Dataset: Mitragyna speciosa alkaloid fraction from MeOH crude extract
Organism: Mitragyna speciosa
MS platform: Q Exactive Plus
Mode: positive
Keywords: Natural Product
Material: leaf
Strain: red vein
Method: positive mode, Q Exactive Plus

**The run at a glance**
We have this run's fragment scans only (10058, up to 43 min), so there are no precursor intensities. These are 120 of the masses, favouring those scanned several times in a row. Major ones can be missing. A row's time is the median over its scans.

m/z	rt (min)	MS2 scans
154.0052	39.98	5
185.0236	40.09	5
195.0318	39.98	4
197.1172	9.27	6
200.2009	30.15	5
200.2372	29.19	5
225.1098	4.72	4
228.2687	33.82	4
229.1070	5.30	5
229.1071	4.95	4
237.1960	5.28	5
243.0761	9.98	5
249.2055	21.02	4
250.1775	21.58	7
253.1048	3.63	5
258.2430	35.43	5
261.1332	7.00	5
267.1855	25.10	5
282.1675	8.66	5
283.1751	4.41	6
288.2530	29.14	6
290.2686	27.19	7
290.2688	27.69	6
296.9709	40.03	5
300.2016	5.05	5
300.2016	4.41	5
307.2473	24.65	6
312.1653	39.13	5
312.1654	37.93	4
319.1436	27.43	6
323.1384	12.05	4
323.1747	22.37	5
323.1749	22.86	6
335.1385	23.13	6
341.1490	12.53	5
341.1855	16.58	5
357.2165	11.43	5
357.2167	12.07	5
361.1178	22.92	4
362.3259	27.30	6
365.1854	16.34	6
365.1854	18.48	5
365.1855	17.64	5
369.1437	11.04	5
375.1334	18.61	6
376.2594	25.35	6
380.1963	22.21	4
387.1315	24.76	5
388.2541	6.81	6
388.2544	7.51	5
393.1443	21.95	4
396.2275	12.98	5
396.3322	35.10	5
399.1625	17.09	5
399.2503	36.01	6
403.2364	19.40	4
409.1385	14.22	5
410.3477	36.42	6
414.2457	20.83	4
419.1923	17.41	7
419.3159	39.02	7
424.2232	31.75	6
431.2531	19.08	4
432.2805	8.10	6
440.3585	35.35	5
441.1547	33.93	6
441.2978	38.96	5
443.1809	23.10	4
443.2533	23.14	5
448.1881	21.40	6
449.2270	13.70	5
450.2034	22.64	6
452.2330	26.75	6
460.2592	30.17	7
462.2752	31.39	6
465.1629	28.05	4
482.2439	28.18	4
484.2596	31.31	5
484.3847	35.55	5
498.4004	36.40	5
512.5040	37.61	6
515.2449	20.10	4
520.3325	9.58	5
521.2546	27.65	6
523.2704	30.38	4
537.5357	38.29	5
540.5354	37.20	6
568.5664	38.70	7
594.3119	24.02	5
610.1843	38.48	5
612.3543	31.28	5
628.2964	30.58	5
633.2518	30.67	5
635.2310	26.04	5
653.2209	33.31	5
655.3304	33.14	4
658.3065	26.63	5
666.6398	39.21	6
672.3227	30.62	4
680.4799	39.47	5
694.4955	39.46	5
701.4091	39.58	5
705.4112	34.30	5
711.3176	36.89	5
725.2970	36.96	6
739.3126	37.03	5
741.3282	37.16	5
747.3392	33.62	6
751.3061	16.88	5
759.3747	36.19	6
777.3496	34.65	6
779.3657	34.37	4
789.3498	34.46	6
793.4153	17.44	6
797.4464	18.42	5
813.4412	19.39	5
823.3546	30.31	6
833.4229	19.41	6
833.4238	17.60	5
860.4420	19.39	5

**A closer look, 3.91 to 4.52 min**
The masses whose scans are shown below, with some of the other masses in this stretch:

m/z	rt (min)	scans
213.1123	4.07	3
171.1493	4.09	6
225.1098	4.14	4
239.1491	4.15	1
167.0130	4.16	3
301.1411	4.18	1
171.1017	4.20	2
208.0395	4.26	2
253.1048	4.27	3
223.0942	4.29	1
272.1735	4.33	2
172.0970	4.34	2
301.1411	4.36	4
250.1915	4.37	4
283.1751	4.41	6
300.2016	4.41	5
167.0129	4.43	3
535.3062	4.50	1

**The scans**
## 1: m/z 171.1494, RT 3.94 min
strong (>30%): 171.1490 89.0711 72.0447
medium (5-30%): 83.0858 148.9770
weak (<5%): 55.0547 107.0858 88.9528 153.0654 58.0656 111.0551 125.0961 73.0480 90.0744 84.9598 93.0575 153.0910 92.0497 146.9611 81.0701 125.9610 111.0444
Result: Tentatively 3-Cyclohexyl-1,1-dimethylurea, CN(C)C(=O)NC1CCCCC1 or a related isomer (C9H18N2O, [M+H]+). (p = 0.56).
Structure candidates for C9H18N2O [M+H]+, most likely first:
0.32 3-Cyclohexyl-1,1-dimethylurea, CN(C)C(=O)NC1CCCCC1
0.68 something else
Peak assignments:
m/z 55.0547 C4H7+
m/z 72.0447 C3H6NO+ loss of C6H13N
m/z 83.0858 C6H11+ loss of C3H8N2O
m/z 89.0711 C3H9N2O+ loss of C6H10
m/z 107.0858 C8H11+
m/z 171.1490 C9H19N2O+ (precursor)

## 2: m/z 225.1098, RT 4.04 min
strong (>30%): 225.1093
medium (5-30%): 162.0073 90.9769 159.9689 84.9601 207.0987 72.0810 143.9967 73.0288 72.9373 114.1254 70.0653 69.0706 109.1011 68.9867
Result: Neutral losses: H2O to 207.0987. Low-mass fragments fit 109.1011 C8H13+, 73.0288 C3H5O2+, 72.0810 C4H10N+, 70.0653 C4H8N+, 69.0706 C5H9+.

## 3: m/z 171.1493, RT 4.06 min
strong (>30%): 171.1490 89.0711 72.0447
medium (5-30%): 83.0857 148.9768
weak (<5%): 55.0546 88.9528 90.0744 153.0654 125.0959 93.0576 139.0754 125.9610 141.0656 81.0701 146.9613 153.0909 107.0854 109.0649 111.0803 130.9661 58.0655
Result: Tentatively 3-Cyclohexyl-1,1-dimethylurea, CN(C)C(=O)NC1CCCCC1 or a related isomer (C9H18N2O, [M+H]+). (p = 0.56).
Structure candidates for C9H18N2O [M+H]+, most likely first:
0.32 3-Cyclohexyl-1,1-dimethylurea, CN(C)C(=O)NC1CCCCC1
0.68 something else
Peak assignments:
m/z 55.0546 C4H7+
m/z 72.0447 C3H6NO+ loss of C6H13N
m/z 83.0857 C6H11+ loss of C3H8N2O
m/z 89.0711 C3H9N2O+ loss of C6H10
m/z 171.1490 C9H19N2O+ (precursor)

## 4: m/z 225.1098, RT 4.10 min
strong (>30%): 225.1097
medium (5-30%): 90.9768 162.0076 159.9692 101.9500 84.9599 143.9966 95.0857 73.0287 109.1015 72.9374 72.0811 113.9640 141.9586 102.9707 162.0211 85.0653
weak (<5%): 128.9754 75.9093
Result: Low-mass fragments fit 109.1015 C8H13+, 95.0857 C7H11+, 85.0653 C5H9O+, 73.0287 C3H5O2+, 72.0811 C4H10N+.

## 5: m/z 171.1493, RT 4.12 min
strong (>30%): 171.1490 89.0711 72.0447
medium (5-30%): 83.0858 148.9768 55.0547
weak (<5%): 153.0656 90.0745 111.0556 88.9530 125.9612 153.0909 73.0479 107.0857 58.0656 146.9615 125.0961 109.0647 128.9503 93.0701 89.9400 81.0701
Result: Tentatively 3-Cyclohexyl-1,1-dimethylurea, CN(C)C(=O)NC1CCCCC1 or a related isomer (C9H18N2O, [M+H]+). (p = 0.56).
Structure candidates for C9H18N2O [M+H]+, most likely first:
0.32 3-Cyclohexyl-1,1-dimethylurea, CN(C)C(=O)NC1CCCCC1
0.68 something else
Peak assignments:
m/z 55.0547 C4H7+
m/z 72.0447 C3H6NO+ loss of C6H13N
m/z 83.0858 C6H11+ loss of C3H8N2O
m/z 89.0711 C3H9N2O+ loss of C6H10
m/z 171.1490 C9H19N2O+ (precursor)

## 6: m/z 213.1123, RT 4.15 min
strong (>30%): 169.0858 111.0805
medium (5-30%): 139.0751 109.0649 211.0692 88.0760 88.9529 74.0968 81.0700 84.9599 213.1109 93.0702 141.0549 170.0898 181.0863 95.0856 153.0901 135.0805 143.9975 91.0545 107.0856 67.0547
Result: C11H17O4+; most likely C11H16O4 as [M+H]+. No structure assigned. (p = 0.86).
Peak assignments:
m/z 67.0547 C5H7+
m/z 81.0700 C6H9+
m/z 91.0545 C7H7+
m/z 93.0702 C7H9+
m/z 95.0856 C7H11+
m/z 107.0856 C8H11+
m/z 109.0649 C7H9O+
m/z 111.0805 C7H11O+
m/z 135.0805 C9H11O+ loss of C2H6O3
m/z 139.0751 C8H11O2+ loss of C3H6O2
m/z 141.0549 C7H9O3+ loss of C4H8O
m/z 169.0858 C9H13O3+ loss of C2H4O
m/z 181.0863 C10H13O3+ loss of CH4O
m/z 213.1109 C11H17O4+ (precursor)

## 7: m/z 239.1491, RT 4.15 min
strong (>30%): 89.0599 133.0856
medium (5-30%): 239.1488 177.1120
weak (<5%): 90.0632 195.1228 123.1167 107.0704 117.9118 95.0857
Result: [M+H]+ of C10H22O6; probably pentaethylene glycol, OCCOCCOCCOCCOCCO or a near isomer. (p = 0.81). Likely class: Organooxygen compounds.
Structure candidates for C10H22O6 [M+H]+, most likely first:
0.45 pentaethylene glycol, OCCOCCOCCOCCOCCO
0.55 something else
Peak assignments:
m/z 89.0599 C4H9O2+
m/z 107.0704 C4H11O3+
m/z 123.1167 C9H15+
m/z 133.0856 C6H13O3+
m/z 177.1120 C8H17O4+ loss of C2H6O2
m/z 195.1228 C8H19O5+ loss of C2H4O
m/z 239.1488 C10H23O6+ (precursor)

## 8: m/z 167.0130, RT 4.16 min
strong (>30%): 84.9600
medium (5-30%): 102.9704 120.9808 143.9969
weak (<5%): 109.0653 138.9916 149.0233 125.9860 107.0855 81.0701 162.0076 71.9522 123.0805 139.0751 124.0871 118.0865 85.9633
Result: Likely inorganic or metal-containing ion. (p = 0.80)

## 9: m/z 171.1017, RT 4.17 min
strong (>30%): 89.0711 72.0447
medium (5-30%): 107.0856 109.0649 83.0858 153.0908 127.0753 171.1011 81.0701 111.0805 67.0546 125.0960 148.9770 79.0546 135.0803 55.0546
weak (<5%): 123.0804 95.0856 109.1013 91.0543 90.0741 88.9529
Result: Tentative composition C9H15O3+. The call may need more than this one scan.

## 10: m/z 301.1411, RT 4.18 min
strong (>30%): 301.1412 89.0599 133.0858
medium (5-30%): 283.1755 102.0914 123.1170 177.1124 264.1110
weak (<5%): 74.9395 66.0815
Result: Low-mass fragments fit 123.1170 C9H15+, 89.0599 C4H9O2+.

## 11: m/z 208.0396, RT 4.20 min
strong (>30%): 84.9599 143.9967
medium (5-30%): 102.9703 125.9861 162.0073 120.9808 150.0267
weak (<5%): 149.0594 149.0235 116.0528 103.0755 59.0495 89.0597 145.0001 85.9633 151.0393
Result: Reads as calcium adduct ion (CaC7H10N3O2+). (p = 0.80)

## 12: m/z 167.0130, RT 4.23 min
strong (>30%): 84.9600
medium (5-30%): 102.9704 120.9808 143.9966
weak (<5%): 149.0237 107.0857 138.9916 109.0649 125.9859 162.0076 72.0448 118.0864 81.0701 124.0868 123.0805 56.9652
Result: Likely inorganic or metal-containing ion. (p = 0.80)

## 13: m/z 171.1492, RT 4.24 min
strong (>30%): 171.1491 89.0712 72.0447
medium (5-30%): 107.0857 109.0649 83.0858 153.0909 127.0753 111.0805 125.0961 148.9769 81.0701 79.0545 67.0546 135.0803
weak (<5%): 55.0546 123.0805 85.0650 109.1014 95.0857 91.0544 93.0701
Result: C9H19N2O+; most likely C9H18N2O as [M+H]+. No structure assigned. A better scan would help confirm this. (p = 0.88).
Peak assignments:
m/z 55.0546 C4H7+
m/z 67.0546 C5H7+
m/z 72.0447 C3H6NO+ loss of C6H13N
m/z 79.0545 C6H7+
m/z 81.0701 C6H9+ loss of C3H10N2O
m/z 83.0858 C6H11+ loss of C3H8N2O
m/z 85.0650 C5H9O+ loss of C4H10N2
m/z 89.0712 C3H9N2O+ loss of C6H10
m/z 91.0544 C7H7+
m/z 93.0701 C7H9+
m/z 95.0857 C7H11+ loss of C2H8N2O
m/z 107.0857 C8H11+
m/z 109.1014 C8H13+ loss of CH6N2O
m/z 111.0805 C7H11O+ loss of C2H8N2
m/z 125.0961 C8H13O+ loss of CH6N2
m/z 171.1491 C9H19N2O+ (precursor)

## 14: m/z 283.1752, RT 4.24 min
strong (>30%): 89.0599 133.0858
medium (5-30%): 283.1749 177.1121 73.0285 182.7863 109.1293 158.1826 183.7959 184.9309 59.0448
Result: [M+H]+ of C12H26O7; best candidate, uncertain: Hexaethylene glycol, OCCOCCOCCOCCOCCOCCO. (p = 0.63). Likely class: Organooxygen compounds.
Structure candidates for C12H26O7 [M+H]+, most likely first:
0.63 Hexaethylene glycol, OCCOCCOCCOCCOCCOCCO
0.37 something else
Peak assignments:
m/z 73.0285 C3H5O2+
m/z 89.0599 C4H9O2+
m/z 133.0858 C6H13O3+
m/z 177.1121 C8H17O4+
m/z 283.1749 C12H27O7+ (precursor)

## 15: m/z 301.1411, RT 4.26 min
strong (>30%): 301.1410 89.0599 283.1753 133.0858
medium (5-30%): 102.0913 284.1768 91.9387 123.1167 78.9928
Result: Low-mass fragments fit 123.1167 C9H15+, 89.0599 C4H9O2+.

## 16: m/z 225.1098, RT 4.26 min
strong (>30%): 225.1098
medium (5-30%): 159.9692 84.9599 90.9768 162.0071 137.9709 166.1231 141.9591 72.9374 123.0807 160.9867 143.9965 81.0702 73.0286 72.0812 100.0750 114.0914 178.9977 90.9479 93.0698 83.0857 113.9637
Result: Tentative composition C10H18NaO4+. The call may need more than this one scan.

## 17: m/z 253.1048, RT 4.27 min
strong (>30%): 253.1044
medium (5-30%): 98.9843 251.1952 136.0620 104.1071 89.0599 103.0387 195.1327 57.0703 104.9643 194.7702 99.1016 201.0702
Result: Low-mass fragments fit 104.1071 C5H14NO+, 103.0387 C4H7O3+, 89.0599 C4H9O2+, 57.0703 C4H9+.

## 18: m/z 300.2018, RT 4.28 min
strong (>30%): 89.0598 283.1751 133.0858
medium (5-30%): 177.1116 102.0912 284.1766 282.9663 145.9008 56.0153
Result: Appears at about the same time as scan 14, and the two masses fit one molecule, C12H26O7, as [M+H]+ there and [M+NH4]+ here. [M+NH4]+ of C12H26O7, probably Hexaethylene glycol, OCCOCCOCCOCCOCCOCCO. (p = 0.71).
Structure candidates for C12H26O7 [M+NH4]+, most likely first:
0.71 Hexaethylene glycol, OCCOCCOCCOCCOCCOCCO
0.29 something else
Peak assignments:
m/z 89.0598 C4H9O2+ from *CCOCCO
m/z 133.0858 C6H13O3+ from *CCOCCOCCO
m/z 283.1751 C12H27O7+ loss of NH3

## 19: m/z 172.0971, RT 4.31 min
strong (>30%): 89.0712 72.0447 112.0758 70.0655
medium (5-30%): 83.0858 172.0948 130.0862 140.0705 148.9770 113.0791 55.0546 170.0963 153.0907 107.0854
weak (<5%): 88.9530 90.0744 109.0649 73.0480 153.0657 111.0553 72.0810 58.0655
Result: C8H14NO3+; most likely C8H13NO3 as [M+H]+. No structure assigned. (p = 0.96).
Peak assignments:
m/z 55.0546 C4H7+
m/z 70.0655 C4H8N+
m/z 72.0447 C3H6NO+
m/z 83.0858 C6H11+ loss of C2H3NO3
m/z 112.0758 C6H10NO+ loss of C2H4O2
m/z 130.0862 C6H12NO2+ loss of C2H2O
m/z 140.0705 C7H10NO2+ loss of CH4O

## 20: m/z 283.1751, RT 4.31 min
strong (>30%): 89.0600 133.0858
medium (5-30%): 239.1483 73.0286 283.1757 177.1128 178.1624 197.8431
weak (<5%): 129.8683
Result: Appears at about the same time as scan 18, and together they fit one molecule, C12H26O7, as [M+NH4]+ there and [M+H]+ here. [M+H]+ of C12H26O7; probably Hexaethylene glycol, OCCOCCOCCOCCOCCOCCO or a near isomer. (p = 0.85).
Structure candidates for C12H26O7 [M+H]+, most likely first:
0.43 Hexaethylene glycol, OCCOCCOCCOCCOCCOCCO
0.57 something else
Peak assignments:
m/z 73.0286 C3H5O2+
m/z 89.0600 C4H9O2+
m/z 133.0858 C6H13O3+
m/z 177.1128 C8H17O4+
m/z 239.1483 C10H23O6+ loss of C2H4O
m/z 283.1757 C12H27O7+ (precursor)

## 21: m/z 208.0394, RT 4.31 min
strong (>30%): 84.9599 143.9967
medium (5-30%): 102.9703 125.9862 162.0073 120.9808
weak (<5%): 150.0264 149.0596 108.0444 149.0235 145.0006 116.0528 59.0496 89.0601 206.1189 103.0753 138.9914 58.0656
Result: Reads as calcium adduct ion (CaC7H10N3O2+). (p = 0.80)

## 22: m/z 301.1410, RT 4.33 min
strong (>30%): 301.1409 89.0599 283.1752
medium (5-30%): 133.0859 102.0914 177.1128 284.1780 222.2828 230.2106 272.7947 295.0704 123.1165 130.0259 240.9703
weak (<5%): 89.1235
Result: Low-mass fragments fit 123.1165 C9H15+, 89.0599 C4H9O2+.

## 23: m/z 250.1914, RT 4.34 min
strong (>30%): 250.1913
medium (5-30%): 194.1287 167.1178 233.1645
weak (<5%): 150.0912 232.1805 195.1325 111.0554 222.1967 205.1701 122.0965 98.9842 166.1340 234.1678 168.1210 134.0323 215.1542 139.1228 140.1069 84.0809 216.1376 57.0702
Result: C14H24N3O+; most likely C14H23N3O as [M+H]+. No structure assigned. (p = 0.93).
Peak assignments:
m/z 111.0554 C5H7N2O+
m/z 122.0965 C8H12N+
m/z 150.0912 C9H12NO+
m/z 166.1340 C9H16N3+ loss of C5H8O
m/z 167.1178 C9H15N2O+ loss of C5H9N
m/z 194.1287 C10H16N3O+ loss of C4H8
m/z 205.1701 C13H21N2+ loss of CH3NO
m/z 215.1542 C14H19N2+ loss of H2O + NH3
m/z 222.1967 C13H24N3+ loss of CO
m/z 232.1805 C14H22N3+ loss of H2O
m/z 233.1645 C14H21N2O+ loss of NH3
m/z 250.1913 C14H24N3O+ (precursor)

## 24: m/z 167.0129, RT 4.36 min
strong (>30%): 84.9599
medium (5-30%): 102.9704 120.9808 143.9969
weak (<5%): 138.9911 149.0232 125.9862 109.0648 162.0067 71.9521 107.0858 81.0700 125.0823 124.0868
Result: Likely inorganic or metal-containing ion. (p = 0.80)

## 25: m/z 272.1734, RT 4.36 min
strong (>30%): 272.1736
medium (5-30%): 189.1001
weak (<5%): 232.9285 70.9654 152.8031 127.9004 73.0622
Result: Elutes with scan 23, and the two masses fit one molecule, C14H23N3O, as [M+H]+ there and [M+Na]+ here. That would make the ion C14H23N3NaO+.

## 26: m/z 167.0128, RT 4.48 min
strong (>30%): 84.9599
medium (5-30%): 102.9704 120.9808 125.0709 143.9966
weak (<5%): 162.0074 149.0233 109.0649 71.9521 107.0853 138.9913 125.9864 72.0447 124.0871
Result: Likely inorganic or metal-containing ion. (p = 0.80)

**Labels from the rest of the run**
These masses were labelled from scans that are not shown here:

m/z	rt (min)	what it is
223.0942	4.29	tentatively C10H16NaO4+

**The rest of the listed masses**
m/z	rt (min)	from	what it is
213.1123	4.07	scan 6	probably C11H16O4 [M+H]+
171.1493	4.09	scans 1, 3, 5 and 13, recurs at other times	tentatively 3-Cyclohexyl-1,1-dimethylurea or an isomer, C9H18N2O [M+H]+ (perhaps background, or a peak's tail)
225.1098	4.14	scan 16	tentatively C10H18NaO4+
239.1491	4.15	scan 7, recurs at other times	likely pentaethylene glycol or an isomer, C10H22O6 [M+H]+, usually a lab contaminant (perhaps background, or a peak's tail)
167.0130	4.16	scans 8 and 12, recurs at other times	probably an inorganic or metal-containing ion (perhaps background, or a peak's tail)
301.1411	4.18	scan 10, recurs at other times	not assigned (perhaps background, or a peak's tail)
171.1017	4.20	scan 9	tentatively C9H15O3+
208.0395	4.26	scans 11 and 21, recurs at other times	probably a calcium adduct ion (perhaps background, or a peak's tail)
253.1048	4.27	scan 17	not assigned
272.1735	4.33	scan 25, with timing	probably [M+Na]+ of the molecule that gives 250.1915 (C14H23N3O)
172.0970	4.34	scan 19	probably C8H13NO3 [M+H]+
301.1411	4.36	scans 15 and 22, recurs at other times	not assigned (perhaps background, or a peak's tail)
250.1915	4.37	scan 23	probably C14H23N3O [M+H]+
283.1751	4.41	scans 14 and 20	likely Hexaethylene glycol or an isomer, C12H26O7 [M+H]+, usually a lab contaminant
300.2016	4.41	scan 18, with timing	probably [M+NH4]+ of the molecule that gives 283.1751 (likely Hexaethylene glycol or an isomer), usually a lab contaminant
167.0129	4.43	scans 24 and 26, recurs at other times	probably an inorganic or metal-containing ion (perhaps background, or a peak's tail)
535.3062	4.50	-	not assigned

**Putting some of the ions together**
- At 4.37 min, 2 masses probably come from one molecule, C14H23N3O: 250.1915 [M+H]+ and 272.1735 [M+Na]+.
- At 4.41 min, 2 masses probably come from one molecule, likely Hexaethylene glycol or an isomer (C12H26O7), usually a lab contaminant: 283.1751 [M+H]+ and 300.2016 [M+NH4]+.